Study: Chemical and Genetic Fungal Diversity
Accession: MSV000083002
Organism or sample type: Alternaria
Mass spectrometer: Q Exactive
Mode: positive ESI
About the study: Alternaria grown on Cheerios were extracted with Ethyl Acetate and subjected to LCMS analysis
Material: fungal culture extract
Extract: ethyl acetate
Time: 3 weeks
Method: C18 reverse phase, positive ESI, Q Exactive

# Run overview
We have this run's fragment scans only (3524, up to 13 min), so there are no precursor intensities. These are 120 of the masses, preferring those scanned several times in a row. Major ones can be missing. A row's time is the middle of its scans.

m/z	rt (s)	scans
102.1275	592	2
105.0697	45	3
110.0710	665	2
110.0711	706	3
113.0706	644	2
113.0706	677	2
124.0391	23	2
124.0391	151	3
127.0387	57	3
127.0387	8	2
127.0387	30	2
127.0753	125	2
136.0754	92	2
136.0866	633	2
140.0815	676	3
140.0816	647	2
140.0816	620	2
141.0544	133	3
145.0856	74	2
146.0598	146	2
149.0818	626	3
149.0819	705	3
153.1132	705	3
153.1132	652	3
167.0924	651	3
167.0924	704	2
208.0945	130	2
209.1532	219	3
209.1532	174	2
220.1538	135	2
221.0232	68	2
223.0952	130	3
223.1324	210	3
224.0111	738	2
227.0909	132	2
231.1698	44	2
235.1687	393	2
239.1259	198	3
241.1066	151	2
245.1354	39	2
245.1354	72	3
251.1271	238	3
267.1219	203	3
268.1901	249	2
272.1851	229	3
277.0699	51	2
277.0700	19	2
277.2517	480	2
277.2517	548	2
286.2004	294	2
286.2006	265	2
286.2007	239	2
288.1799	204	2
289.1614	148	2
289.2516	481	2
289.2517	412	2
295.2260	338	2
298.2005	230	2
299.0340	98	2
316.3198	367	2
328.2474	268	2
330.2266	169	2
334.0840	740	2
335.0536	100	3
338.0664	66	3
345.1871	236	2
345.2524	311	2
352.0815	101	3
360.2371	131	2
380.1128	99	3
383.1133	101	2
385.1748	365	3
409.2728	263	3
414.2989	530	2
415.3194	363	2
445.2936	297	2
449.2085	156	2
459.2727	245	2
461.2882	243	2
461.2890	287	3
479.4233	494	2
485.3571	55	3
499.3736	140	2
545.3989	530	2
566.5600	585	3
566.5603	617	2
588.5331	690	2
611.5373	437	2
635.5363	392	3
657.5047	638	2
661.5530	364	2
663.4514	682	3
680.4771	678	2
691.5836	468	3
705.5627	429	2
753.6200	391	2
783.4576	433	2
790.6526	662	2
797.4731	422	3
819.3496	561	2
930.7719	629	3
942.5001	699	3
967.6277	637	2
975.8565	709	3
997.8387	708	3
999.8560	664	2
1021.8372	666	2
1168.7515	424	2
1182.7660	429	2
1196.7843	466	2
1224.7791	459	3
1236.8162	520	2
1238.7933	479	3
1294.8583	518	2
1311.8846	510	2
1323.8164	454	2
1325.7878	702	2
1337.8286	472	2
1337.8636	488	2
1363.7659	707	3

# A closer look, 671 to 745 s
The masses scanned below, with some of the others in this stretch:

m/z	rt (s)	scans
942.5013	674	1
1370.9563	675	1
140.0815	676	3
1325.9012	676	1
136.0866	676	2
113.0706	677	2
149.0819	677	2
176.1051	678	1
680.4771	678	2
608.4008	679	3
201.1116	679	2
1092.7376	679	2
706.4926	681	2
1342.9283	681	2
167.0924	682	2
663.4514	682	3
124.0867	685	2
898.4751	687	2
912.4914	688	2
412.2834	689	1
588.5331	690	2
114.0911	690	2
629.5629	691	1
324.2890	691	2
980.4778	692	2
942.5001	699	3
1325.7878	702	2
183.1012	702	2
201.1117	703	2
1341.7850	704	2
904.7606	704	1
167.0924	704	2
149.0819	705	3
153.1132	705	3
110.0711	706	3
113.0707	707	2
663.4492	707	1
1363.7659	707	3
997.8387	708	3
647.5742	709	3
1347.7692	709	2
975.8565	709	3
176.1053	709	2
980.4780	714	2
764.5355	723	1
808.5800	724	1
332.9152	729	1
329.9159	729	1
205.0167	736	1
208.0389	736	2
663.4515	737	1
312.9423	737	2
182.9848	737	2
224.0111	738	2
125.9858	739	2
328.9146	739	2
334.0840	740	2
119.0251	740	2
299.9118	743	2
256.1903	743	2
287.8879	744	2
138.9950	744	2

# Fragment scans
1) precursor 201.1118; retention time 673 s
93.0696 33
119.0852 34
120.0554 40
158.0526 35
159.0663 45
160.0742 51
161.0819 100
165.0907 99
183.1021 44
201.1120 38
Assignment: Mass differences fit H2O to 183.1021, 2 H2O to 165.0907. Fragments: 183.1021 C10H15O3+, 165.0907 C10H13O2+, 119.0852 C9H11+, 93.0696 C7H9+. C10H17O4+; most likely C10H16O4 as [M+H]+. No structure assigned. Confidence 0.84.

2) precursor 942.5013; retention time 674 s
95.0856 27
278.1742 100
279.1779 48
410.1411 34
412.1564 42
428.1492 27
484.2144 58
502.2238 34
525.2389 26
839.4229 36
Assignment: Fragment formulas: 525.2389 C19H41O16+, 428.1492 C26H22NO5+, 278.1742 C16H24NO3+, 95.0856 C7H11+. Tentative composition C47H76NO18+. Confidence 0.51.

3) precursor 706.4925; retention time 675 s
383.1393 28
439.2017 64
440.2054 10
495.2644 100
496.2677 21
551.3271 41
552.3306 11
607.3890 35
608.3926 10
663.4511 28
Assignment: Formula candidates: C46H64N3O3+ 0.24.

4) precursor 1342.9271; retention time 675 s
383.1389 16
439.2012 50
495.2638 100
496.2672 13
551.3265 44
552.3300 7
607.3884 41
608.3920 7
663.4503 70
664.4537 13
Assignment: Tentative composition C84H130NO8P2+. This ion alone may not settle the call.

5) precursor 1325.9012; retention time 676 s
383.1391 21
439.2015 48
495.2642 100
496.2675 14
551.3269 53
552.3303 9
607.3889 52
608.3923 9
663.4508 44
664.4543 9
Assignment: [2M+H]+ of C42H63O4P, probably Tris(2,4-di-tert-butylphenyl)phosphate, CC(C)(C)c1ccc(OP(=O)(Oc2ccc(C(C)(C)C)cc2C(C)(C)C)Oc2ccc(C(C)(C)C)cc2C(C)(C)C)c(C(C)(C)C)c1. Confidence 0.74. Likely class: Organic phosphoric acids and derivatives. This ion alone may not settle the call.

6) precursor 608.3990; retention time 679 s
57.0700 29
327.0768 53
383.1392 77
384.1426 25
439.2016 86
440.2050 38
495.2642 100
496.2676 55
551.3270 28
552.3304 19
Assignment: Composition C31H54N5O7+; not identified further. A better scan would help confirm this. Much of the strong signal is not assigned to this ion.

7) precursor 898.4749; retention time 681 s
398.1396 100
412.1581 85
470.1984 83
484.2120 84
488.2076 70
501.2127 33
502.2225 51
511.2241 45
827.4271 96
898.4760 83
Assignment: Not annotated.

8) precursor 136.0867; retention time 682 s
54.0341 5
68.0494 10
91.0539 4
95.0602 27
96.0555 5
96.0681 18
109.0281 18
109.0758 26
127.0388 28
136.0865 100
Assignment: Mass differences fit HCN to 109.0758. Composition C7H10N3+; not identified further. Confidence 1.00.

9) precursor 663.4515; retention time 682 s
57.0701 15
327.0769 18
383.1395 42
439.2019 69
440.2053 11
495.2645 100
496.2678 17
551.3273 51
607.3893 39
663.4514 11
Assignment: Neutral formula C42H63O4P ([M+H]+); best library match Tris(2,4-di-tert-butylphenyl)phosphate, SMILES C(C)(C)(C)c1ccc(OP(=O)(Oc2ccc(C(C)(C)C)cc2C(C)(C)C)Oc2ccc(C(C)(C)C)cc2C(C)(C)C)c(C(C)(C)C)c1. (Organic acids and derivatives / Organic phosphoric acids and derivatives)

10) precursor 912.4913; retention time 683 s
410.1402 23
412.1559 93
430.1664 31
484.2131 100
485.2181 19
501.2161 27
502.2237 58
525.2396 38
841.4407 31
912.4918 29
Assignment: Unassigned.

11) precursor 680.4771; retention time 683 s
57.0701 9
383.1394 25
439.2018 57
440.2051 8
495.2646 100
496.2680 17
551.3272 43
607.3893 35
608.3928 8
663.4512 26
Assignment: Comes out with scan 9, and the two masses fit one molecule, C42H63O4P, as [M+H]+ there and [M+NH4]+ here. Mass differences fit NH3 to 663.4512. Fragments: 607.3893 C38H56O4P+, 551.3272 C34H48O4P+, 495.2646 C30H40O4P+, 439.2018 C26H32O4P+. [M+NH4]+ of C42H63O4P, probably Tris(2,4-di-tert-butylphenyl)phosphate, CC(C)(C)c1ccc(OP(=O)(Oc2ccc(C(C)(C)C)cc2C(C)(C)C)Oc2ccc(C(C)(C)C)cc2C(C)(C)C)c(C(C)(C)C)c1. Confidence 0.86. Likely class: Organic phosphoric acids and derivatives.
Ranked candidates for C42H63O4P [M+NH4]+: Tris(2,4-di-tert-butylphenyl)phosphate, CC(C)(C)c1ccc(OP(=O)(Oc2ccc(C(C)(C)C)cc2C(C)(C)C)Oc2ccc(C(C)(C)C)cc2C(C)(C)C)c(C(C)(C)C)c1 86%; other 14%

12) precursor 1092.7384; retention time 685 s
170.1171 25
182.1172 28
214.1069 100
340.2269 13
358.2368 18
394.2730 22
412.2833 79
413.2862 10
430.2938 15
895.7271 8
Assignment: By mass alone: 170.1171 C9H16NO2+.

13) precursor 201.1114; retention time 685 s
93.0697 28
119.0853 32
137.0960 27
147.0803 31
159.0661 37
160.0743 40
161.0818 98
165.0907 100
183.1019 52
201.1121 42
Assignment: Mass differences fit H2O to 183.1019, 2 H2O to 165.0907, 3 H2O to 147.0803, CH2O2 + H2O to 137.0960. Fragment formulas: 183.1019 C10H15O3+, 165.0907 C10H13O2+, 119.0853 C9H11+. C10H17O4+; most likely C10H16O4 as [M+H]+. No structure assigned. Confidence 0.84.

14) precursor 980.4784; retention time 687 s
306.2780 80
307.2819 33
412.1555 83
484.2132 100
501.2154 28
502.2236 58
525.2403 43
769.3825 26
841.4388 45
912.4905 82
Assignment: No annotation.

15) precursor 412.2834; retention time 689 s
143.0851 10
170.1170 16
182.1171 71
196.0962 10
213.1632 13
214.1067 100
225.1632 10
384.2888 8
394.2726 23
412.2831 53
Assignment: Mass differences fit H2O to 394.2726. Peaks explained: 394.2726 C26H36NO2+, 182.1171 C10H16NO2+, 170.1170 C9H16NO2+. Composition C26H38NO3+; not identified further. Confidence 0.99. Likely class: Prenol lipids.

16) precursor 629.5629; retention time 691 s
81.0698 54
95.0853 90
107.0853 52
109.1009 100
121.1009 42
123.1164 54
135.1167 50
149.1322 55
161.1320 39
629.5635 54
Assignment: Formula candidates: C45H73O+ 0.83. Top candidate: [M+H]+ of C45H72O. Assuming C45H73O+: fragment formulas: 149.1322 C11H17+, 135.1167 C10H15+, 109.1009 C8H13+, 107.0853 C8H11+, 95.0853 C7H11+, 81.0698 C6H9+.

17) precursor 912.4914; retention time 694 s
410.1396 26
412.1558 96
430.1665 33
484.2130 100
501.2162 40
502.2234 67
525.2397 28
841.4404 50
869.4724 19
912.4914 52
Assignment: Unknown.

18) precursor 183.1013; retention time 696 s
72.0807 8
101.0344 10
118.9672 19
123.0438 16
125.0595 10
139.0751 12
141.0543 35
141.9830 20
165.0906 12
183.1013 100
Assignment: Mass differences fit H2O to 165.0906, C3H6 to 141.0543. Peaks explained: 141.0543 C7H9O3+, 139.0751 C8H11O2+, 123.0438 C7H7O2+. C10H15O3+; most likely C10H14O3 as [M+H]+. No structure assigned. Confidence 0.89.

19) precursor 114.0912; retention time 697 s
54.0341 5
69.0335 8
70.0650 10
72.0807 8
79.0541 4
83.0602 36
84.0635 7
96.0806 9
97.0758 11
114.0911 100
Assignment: Mass differences fit H2O to 96.0806, H2O + NH3 to 79.0541, C2H2O to 72.0807, C2H7N to 69.0335. Assigned product ions: 96.0806 C6H10N+, 79.0541 C6H7+, 72.0807 C4H10N+, 70.0650 C4H8N+, 69.0335 C4H5O+, 54.0341 C3H4N+. C6H12NO+; most likely C6H11NO as [M+H]+. No structure assigned.

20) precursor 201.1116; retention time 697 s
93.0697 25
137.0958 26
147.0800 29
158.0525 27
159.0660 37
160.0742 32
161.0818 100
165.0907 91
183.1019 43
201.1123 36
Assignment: Mass differences fit H2O to 183.1019, 2 H2O to 165.0907, C3H6 to 159.0660, 3 H2O to 147.0800. Fragment formulas: 183.1019 C10H15O3+, 165.0907 C10H13O2+, 147.0800 C10H11O+. C10H17O4+; most likely C10H16O4 as [M+H]+. No structure assigned. Confidence 0.84.

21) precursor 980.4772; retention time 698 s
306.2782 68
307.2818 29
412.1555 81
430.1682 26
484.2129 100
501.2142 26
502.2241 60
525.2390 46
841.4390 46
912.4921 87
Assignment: No confident match or formula.

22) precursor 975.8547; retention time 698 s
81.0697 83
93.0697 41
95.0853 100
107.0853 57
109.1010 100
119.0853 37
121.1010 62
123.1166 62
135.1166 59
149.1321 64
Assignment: By mass alone: 149.1321 C11H17+, 135.1166 C10H15+, 109.1010 C8H13+, 95.0853 C7H11+, 81.0697 C6H9+.

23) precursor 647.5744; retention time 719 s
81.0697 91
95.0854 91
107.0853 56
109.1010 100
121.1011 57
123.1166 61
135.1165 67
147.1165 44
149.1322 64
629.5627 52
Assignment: Mass differences fit H2O to 629.5627. Assigned ions: 135.1165 C10H15+, 109.1010 C8H13+, 95.0854 C7H11+, 81.0697 C6H9+. Tentative composition C45H75O2+. Confidence 0.58. Likely class: Steroids and steroid derivatives.

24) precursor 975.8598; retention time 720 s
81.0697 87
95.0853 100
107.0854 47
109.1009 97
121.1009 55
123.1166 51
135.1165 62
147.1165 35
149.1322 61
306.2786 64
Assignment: By mass alone: 149.1322 C11H17+, 135.1165 C10H15+, 109.1009 C8H13+, 95.0853 C7H11+, 81.0697 C6H9+.

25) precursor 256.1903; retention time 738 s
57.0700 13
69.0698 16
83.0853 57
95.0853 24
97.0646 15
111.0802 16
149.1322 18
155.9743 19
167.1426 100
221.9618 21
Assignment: Fragment formulas: 167.1426 C11H19O+, 149.1322 C11H17+, 95.0853 C7H11+, 83.0853 C6H11+. Tentative composition C14H26NO3+. Confidence 0.76.

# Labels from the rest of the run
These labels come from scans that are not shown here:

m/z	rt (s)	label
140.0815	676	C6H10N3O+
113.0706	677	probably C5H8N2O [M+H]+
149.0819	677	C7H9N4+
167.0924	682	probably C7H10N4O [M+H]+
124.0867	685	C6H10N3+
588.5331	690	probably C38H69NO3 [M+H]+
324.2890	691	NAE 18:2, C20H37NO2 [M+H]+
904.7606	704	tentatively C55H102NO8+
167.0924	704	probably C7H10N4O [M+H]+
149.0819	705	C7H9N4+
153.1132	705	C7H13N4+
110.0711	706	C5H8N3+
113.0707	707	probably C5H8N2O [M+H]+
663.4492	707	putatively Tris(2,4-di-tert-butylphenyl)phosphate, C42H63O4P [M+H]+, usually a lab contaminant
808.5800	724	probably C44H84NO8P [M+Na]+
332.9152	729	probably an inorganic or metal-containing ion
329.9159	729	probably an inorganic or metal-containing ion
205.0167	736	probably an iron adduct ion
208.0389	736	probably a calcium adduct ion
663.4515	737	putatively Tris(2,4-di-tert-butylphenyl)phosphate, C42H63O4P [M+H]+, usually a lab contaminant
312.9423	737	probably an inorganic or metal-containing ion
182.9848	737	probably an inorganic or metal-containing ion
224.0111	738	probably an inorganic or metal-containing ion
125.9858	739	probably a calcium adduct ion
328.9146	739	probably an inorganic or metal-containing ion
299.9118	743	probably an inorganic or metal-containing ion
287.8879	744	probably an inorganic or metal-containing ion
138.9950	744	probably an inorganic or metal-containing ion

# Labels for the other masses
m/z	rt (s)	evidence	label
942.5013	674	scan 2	tentatively C47H76NO18+
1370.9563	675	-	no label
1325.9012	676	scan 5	likely Tris(2,4-di-tert-butylphenyl)phosphate, C42H63O4P [2M+H]+, usually a lab contaminant
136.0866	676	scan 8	C7H10N3+
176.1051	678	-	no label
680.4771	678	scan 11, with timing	probably [M+NH4]+ of the molecule that gives 663.4514 (putatively Tris(2,4-di-tert-butylphenyl)phosphate), usually a lab contaminant
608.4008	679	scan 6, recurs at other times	probably C31H54N5O7+ (the spectrum may be mixed) (perhaps background, or a peak's tail)
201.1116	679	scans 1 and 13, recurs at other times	probably C10H16O4 [M+H]+ (perhaps background, or a peak's tail)
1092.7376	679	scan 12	no label
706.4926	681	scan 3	no label
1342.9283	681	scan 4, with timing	probably [2M+NH4]+ of the molecule that gives 1325.9012 (likely Tris(2,4-di-tert-butylphenyl)phosphate), usually a lab contaminant
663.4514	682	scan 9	putatively Tris(2,4-di-tert-butylphenyl)phosphate, C42H63O4P [M+H]+, usually a lab contaminant
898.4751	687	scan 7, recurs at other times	no label (perhaps background, or a peak's tail)
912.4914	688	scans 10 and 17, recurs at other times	no label (perhaps background, or a peak's tail)
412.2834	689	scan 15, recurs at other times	C26H38NO3+ (perhaps background, or a peak's tail)
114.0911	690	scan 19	probably C6H11NO [M+H]+
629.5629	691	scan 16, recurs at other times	no label (perhaps background, or a peak's tail)
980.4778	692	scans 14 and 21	no label
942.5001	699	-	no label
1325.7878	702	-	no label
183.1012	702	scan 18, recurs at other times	probably C10H14O3 [M+H]+ (perhaps background, or a peak's tail)
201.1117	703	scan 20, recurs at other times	probably C10H16O4 [M+H]+ (perhaps background, or a peak's tail)
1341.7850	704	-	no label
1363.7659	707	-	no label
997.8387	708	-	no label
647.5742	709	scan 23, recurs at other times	tentatively C45H75O2+ (perhaps background, or a peak's tail)
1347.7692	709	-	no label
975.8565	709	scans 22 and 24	no label
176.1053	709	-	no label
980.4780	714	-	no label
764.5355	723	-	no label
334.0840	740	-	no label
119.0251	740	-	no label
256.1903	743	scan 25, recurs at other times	tentatively C14H26NO3+ (perhaps background, or a peak's tail)

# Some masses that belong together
- At 676 s, 2 masses probably come from one molecule, likely Tris(2,4-di-tert-butylphenyl)phosphate (C42H63O4P), usually a lab contaminant: 1325.9012 [2M+H]+ and 1342.9283 [2M+NH4]+.
- At 682 s, 2 masses probably come from one molecule, putatively Tris(2,4-di-tert-butylphenyl)phosphate (C42H63O4P), usually a lab contaminant: 663.4514 [M+H]+ and 680.4771 [M+NH4]+.